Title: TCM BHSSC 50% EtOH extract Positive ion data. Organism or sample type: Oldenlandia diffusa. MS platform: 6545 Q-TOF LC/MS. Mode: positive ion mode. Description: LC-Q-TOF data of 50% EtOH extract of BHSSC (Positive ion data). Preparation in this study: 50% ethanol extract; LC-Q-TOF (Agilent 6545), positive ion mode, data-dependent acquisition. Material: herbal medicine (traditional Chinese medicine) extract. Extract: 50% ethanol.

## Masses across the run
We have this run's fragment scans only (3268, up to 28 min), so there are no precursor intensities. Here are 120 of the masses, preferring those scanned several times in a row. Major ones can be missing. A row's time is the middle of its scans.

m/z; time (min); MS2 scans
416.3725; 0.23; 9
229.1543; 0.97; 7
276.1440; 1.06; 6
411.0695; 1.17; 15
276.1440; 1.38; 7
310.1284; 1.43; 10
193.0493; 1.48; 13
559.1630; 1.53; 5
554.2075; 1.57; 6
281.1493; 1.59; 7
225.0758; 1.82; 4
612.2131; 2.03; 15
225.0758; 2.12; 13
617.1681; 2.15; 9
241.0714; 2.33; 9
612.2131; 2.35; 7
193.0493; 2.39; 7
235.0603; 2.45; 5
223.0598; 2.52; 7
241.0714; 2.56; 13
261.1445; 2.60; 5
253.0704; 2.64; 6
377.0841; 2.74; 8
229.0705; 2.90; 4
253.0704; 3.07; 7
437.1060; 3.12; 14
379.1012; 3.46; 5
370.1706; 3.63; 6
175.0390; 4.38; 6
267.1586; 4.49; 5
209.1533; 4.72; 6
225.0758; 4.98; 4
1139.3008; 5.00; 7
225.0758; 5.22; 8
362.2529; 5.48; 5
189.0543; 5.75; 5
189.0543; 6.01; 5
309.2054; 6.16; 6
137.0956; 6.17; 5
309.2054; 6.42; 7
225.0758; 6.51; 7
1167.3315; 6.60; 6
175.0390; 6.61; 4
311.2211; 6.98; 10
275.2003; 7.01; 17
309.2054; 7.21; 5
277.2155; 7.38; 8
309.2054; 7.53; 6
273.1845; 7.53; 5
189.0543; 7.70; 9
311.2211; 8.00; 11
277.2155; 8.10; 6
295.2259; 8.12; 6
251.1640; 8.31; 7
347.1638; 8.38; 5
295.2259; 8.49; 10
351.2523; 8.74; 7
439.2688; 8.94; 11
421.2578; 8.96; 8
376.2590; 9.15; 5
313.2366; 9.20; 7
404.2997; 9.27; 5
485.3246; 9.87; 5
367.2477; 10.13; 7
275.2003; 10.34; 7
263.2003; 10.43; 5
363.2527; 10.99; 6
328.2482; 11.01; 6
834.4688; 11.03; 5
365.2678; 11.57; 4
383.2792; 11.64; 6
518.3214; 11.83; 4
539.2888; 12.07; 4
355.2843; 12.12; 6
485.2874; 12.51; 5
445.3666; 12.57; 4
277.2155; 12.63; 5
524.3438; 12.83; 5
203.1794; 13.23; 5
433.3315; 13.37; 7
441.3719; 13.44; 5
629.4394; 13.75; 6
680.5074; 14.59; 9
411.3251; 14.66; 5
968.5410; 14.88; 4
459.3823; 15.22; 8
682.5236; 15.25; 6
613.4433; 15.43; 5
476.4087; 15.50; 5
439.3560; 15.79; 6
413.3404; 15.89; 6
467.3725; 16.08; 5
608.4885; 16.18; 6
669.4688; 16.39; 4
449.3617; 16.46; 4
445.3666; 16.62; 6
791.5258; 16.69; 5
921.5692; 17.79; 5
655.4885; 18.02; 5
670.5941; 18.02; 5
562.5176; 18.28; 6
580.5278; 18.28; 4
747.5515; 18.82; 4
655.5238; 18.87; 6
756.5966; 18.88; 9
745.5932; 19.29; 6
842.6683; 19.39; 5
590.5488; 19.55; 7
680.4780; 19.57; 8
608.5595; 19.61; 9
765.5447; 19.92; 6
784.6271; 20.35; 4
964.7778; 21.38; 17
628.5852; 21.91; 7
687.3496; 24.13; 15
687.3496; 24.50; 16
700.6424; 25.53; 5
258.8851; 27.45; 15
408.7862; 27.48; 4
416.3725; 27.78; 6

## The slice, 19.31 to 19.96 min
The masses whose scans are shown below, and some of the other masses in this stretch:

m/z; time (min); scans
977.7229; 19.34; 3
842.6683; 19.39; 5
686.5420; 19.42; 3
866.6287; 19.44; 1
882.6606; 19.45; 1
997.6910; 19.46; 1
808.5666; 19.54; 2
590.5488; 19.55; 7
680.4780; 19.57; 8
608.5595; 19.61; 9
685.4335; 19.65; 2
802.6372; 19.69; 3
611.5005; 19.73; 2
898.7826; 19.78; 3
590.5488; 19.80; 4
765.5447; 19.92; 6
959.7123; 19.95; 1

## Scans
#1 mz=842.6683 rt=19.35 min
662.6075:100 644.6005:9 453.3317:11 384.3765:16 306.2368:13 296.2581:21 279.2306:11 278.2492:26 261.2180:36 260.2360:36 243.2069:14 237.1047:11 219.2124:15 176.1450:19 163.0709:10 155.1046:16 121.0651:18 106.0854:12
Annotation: Ion formula probably C48H92NO10+.

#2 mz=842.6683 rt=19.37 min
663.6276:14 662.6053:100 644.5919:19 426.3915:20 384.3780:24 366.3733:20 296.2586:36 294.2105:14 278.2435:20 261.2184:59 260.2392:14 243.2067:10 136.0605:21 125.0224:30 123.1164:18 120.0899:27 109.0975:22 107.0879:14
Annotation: Likely formula C48H91NO10 ([M+H]+, ion C48H92NO10+).

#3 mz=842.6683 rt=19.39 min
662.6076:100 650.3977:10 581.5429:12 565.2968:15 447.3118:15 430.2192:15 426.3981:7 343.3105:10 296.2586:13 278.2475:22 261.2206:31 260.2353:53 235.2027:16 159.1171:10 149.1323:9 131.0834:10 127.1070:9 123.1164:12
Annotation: Ion formula probably C48H92NO10+.

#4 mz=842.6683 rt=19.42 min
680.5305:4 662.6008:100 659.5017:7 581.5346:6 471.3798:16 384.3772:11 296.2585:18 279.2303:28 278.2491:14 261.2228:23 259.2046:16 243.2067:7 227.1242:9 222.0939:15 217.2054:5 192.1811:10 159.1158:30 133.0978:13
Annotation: Ion formula probably C48H92NO10+.

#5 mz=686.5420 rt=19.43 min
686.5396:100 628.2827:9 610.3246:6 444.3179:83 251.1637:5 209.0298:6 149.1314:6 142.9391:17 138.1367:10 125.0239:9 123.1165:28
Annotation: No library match. No formula scored well. Low-mass fragments fit 149.1314 C11H17+, 123.1165 C9H15+.

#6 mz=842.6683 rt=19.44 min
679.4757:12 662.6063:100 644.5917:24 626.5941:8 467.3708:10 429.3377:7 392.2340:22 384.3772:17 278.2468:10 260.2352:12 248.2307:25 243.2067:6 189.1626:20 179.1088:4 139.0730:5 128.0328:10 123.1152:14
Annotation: Likely the lipid HexCer 42:2;O4 (C48H91NO10, [M+H]+).
Peak formulas, by exact mass:
- 123.1152: C9H15+
- 128.0328: C5H6NO3+
- 189.1626: C14H21+
- 260.2352: C18H30N+
- 278.2468: C18H32NO+
- 467.3708: C28H51O5+
- 662.6063: C42H80NO4+

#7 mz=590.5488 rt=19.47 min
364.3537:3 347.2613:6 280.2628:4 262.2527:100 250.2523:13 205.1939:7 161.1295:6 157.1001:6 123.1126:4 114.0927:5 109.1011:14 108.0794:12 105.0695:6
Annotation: Composition C38H72NO3+; not identified further.

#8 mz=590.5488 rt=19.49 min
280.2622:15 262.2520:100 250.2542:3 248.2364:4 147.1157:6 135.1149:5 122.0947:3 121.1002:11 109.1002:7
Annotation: A weak lead: Cer 38:3;O2, C38H71NO3, [M+H]+.
Peak formulas, by exact mass:
- 109.1002: C8H13+
- 147.1157: C11H15+
- 262.2520: C18H32N+
- 280.2622: C18H34NO+

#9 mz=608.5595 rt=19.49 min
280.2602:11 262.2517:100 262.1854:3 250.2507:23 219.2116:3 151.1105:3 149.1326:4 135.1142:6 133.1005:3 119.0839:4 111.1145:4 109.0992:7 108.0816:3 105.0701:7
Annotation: Likely formula C38H73NO4 ([M+H]+, ion C38H74NO4+). Likely class: Fatty Acyls.
Peak formulas, by exact mass:
- 105.0701: C8H9+
- 250.2507: C17H32N+
- 262.2517: C18H32N+

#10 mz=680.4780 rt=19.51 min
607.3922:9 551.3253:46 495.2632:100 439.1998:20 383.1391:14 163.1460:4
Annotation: [M+NH4]+ of C42H63O4P, probably Tris(2,4-di-tert-butylphenyl)phosphate, CC(C)(C)c1ccc(OP(=O)(Oc2ccc(C(C)(C)C)cc2C(C)(C)C)Oc2ccc(C(C)(C)C)cc2C(C)(C)C)c(C(C)(C)C)c1. Likely class: Organic phosphoric acids and derivatives.
Structure candidates for C42H63O4P [M+NH4]+, most likely first:
- 0.82 Tris(2,4-di-tert-butylphenyl)phosphate, CC(C)(C)c1ccc(OP(=O)(Oc2ccc(C(C)(C)C)cc2C(C)(C)C)Oc2ccc(C(C)(C)C)cc2C(C)(C)C)c(C(C)(C)C)c1
- 0.18 not listed
Peak formulas, by exact mass:
- 383.1391: C22H24O4P+
- 439.1998: C26H32O4P+
- 495.2632: C30H40O4P+
- 551.3253: C34H48O4P+

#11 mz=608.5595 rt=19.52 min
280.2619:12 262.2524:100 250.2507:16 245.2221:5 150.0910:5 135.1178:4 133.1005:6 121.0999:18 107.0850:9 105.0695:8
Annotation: Likely formula C38H73NO4 ([M+H]+, ion C38H74NO4+). Likely class: Fatty Acyls.
Peak formulas, by exact mass:
- 105.0695: C8H9+
- 107.0850: C8H11+
- 150.0910: C9H12NO+
- 262.2524: C18H32N+
- 280.2619: C18H34NO+

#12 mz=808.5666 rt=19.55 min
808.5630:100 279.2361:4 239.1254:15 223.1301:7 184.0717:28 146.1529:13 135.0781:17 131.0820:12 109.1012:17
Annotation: A weak lead: PS 36:0;O, C42H82NO11P, [M+H]+.
Peak formulas, by exact mass:
- 109.1012: C8H13+
- 146.1529: C8H20NO+
- 184.0717: C5H15NO4P+
- 808.5630: C42H83NO11P+ precursor

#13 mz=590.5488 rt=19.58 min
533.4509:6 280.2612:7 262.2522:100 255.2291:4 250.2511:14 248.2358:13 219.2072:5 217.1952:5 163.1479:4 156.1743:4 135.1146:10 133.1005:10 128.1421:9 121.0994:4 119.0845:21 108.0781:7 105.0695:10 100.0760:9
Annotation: Likely formula C38H71NO3 ([M+H]+, ion C38H72NO3+).
Peak formulas, by exact mass:
- 100.0760: C5H10NO+
- 105.0695: C8H9+
- 119.0845: C9H11+
- 128.1421: C8H18N+
- 156.1743: C10H22N+
- 248.2358: C17H30N+
- 250.2511: C17H32N+
- 262.2522: C18H32N+
- 280.2612: C18H34NO+

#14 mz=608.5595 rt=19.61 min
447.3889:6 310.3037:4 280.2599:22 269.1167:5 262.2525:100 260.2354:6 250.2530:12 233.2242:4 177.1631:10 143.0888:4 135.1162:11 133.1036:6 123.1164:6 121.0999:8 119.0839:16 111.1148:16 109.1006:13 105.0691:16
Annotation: Likely formula C38H73NO4 ([M+H]+, ion C38H74NO4+). Likely class: Fatty Acyls.
Peak formulas, by exact mass:
- 105.0691: C8H9+
- 109.1006: C8H13+
- 123.1164: C9H15+
- 135.1162: C10H15+
- 177.1631: C13H21+
- 260.2354: C18H30N+
- 262.2525: C18H32N+

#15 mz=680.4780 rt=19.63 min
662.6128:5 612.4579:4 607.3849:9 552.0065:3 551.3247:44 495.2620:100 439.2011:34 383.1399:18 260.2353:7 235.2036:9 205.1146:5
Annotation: [M+NH4]+ of C42H63O4P, probably Tris(2,4-di-tert-butylphenyl)phosphate, CC(C)(C)c1ccc(OP(=O)(Oc2ccc(C(C)(C)C)cc2C(C)(C)C)Oc2ccc(C(C)(C)C)cc2C(C)(C)C)c(C(C)(C)C)c1.
Structure candidates for C42H63O4P [M+NH4]+, most likely first:
- 0.80 Tris(2,4-di-tert-butylphenyl)phosphate, CC(C)(C)c1ccc(OP(=O)(Oc2ccc(C(C)(C)C)cc2C(C)(C)C)Oc2ccc(C(C)(C)C)cc2C(C)(C)C)c(C(C)(C)C)c1
- 0.20 not listed
Peak formulas, by exact mass:
- 235.2036: C16H27O+
- 260.2353: C18H30N+
- 383.1399: C22H24O4P+
- 439.2011: C26H32O4P+
- 495.2620: C30H40O4P+
- 551.3247: C34H48O4P+

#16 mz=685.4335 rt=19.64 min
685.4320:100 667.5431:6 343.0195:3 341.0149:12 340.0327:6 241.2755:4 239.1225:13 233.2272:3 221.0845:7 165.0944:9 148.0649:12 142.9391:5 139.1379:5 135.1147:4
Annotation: Elutes with scan 10, and together they fit one molecule, C42H63O4P, as [M+NH4]+ there and [M+Na]+ here. That would make the ion C42H63NaO4P+.

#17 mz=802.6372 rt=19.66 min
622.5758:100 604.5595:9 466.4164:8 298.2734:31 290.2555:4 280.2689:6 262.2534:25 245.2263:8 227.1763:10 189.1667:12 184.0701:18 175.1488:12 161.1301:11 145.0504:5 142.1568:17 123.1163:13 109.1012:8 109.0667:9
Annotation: [M+H]+ of HexCer 39:1;O4, C45H87NO10.
Peak formulas, by exact mass:
- 109.1012: C8H13+
- 123.1163: C9H15+
- 298.2734: C18H36NO2+
- 622.5758: C39H76NO4+

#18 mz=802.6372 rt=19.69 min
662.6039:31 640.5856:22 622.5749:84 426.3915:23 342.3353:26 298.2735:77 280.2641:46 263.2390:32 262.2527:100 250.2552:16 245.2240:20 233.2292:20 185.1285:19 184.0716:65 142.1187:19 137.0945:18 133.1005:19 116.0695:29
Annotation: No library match. No formula scored well. Low-mass fragments fit 116.0695 C5H10NO2+.

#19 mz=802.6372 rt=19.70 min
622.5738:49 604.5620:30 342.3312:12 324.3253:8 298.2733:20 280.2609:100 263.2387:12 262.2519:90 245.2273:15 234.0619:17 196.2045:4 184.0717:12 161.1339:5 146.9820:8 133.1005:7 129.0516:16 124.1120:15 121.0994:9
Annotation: Ion formula probably C45H88NO10+.
Peak formulas, by exact mass:
- 124.1120: C8H14N+
- 196.2045: C13H26N+
- 262.2519: C18H32N+
- 298.2733: C18H36NO2+
- 324.3253: C21H42NO+
- 604.5620: C39H74NO3+
- 622.5738: C39H76NO4+

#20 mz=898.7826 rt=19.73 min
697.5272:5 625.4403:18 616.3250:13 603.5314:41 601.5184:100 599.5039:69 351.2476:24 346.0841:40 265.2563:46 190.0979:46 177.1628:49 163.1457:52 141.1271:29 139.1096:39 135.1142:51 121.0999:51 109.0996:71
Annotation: Composition C57H104NO6+; not identified further.

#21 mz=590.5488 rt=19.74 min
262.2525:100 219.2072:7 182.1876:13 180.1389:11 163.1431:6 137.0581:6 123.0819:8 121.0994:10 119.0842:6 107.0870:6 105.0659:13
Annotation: Likely the lipid Cer 38:3;O2 (C38H71NO3, [M+H]+). This scan alone may not settle the call.
Peak formulas, by exact mass:
- 119.0842: C9H11+
- 137.0581: C8H9O2+
- 262.2525: C18H32N+

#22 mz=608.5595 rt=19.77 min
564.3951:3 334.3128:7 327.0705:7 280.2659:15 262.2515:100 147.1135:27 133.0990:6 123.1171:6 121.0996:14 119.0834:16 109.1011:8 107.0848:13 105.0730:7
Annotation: A weak lead: Cer 38:2;O3, C38H73NO4, [M+H]+. This scan alone may not settle the call.
Peak formulas, by exact mass:
- 107.0848: C8H11+
- 109.1011: C8H13+
- 123.1171: C9H15+
- 262.2515: C18H32N+

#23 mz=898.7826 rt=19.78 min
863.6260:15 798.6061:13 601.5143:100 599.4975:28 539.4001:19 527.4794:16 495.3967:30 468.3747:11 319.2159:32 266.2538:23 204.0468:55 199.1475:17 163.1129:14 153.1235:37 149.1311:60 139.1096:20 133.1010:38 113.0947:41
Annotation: [M+NH4]+ of TG 54:5, C57H100O6 (rule-based lipid annotation).
Peak formulas, by exact mass:
- 113.0947: C7H13O+
- 149.1311: C11H17+
- 199.1475: C15H19+
- 527.4794: C36H63O2+
- 601.5143: C39H69O4+

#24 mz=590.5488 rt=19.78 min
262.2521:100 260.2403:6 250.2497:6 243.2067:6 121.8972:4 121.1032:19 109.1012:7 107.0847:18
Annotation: A weak lead: Cer 38:3;O2, C38H71NO3, [M+H]+.
Peak formulas, by exact mass:
- 107.0847: C8H11+
- 109.1012: C8H13+
- 262.2521: C18H32N+

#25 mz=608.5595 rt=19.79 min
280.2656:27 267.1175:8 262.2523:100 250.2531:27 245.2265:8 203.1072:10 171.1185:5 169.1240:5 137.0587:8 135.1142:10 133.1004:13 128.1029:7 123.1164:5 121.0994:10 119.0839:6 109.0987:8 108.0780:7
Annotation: A weak lead: Cer 38:2;O3, C38H73NO4, [M+H]+. This scan alone may not settle the call.
Peak formulas, by exact mass:
- 123.1164: C9H15+
- 137.0587: C8H9O2+
- 262.2523: C18H32N+

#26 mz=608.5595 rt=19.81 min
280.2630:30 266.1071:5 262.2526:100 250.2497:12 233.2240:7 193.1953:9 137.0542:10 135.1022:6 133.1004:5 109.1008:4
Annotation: Likely formula C38H73NO4 ([M+H]+, ion C38H74NO4+). Likely class: Fatty Acyls.
Peak formulas, by exact mass:
- 109.1008: C8H13+
- 262.2526: C18H32N+
- 280.2630: C18H34NO+

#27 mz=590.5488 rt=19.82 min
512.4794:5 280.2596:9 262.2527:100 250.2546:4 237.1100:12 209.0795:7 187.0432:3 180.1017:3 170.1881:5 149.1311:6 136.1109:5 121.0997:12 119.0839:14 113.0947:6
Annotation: Composition C38H72NO3+; not identified further. This scan alone may not settle the call.

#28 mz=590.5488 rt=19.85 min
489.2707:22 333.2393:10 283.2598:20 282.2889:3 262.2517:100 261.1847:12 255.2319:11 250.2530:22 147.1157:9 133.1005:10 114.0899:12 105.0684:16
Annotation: [M+H]+ of Cer 38:3;O2, C38H71NO3.
Peak formulas, by exact mass:
- 105.0684: C8H9+
- 114.0899: C6H12NO+
- 147.1157: C11H15+
- 262.2517: C18H32N+

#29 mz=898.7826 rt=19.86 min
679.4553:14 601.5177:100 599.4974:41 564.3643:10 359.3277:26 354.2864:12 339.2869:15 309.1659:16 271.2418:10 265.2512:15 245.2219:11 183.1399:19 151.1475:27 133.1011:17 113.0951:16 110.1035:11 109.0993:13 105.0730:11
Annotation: Level 3: TG 54:5 | C57H100O6 | [M+NH4]+.
Peak formulas, by exact mass:
- 113.0951: C7H13O+
- 151.1475: C11H19+
- 265.2512: C18H33O+
- 339.2869: C21H39O3+
- 359.3277: C25H43O+
- 601.5177: C39H69O4+

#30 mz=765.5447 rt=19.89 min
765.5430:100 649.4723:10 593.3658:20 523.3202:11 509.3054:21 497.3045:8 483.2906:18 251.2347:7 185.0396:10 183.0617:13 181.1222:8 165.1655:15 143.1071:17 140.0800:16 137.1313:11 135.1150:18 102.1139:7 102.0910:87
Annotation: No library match. No formula scored well. Low-mass fragments fit 137.1313 C10H17+, 102.0910 C5H12NO+.

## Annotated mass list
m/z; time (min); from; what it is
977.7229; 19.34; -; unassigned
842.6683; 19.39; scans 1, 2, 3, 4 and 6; likely HexCer 42:2;O4, C48H91NO10 [M+H]+
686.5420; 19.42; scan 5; unassigned
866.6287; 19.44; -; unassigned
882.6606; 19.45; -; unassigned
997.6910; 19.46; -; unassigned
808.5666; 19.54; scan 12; tentatively PS 36:0;O, C42H82NO11P [M+H]+
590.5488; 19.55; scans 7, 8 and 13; tentatively Cer 38:3;O2, C38H71NO3 [M+H]+
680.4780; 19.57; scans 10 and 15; likely Tris(2,4-di-tert-butylphenyl)phosphate, C42H63O4P [M+NH4]+, usually a lab contaminant
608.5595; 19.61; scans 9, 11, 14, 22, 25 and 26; tentatively Cer 38:2;O3, C38H73NO4 [M+H]+
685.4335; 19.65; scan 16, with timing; probably [M+Na]+ of the molecule that gives 680.4780 (likely Tris(2,4-di-tert-butylphenyl)phosphate), usually a lab contaminant
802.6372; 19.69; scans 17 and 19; HexCer 39:1;O4, C45H87NO10 [M+H]+
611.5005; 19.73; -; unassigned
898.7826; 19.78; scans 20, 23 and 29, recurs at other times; TG 54:5, C57H100O6 [M+NH4]+ (perhaps background, or a peak's tail)
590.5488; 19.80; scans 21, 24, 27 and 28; likely Cer 38:3;O2, C38H71NO3 [M+H]+
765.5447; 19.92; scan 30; unassigned
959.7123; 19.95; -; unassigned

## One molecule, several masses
- At 19.57 min, 2 masses probably come from one molecule, likely Tris(2,4-di-tert-butylphenyl)phosphate (C42H63O4P), usually a lab contaminant: 680.4780 [M+NH4]+ and 685.4335 [M+Na]+.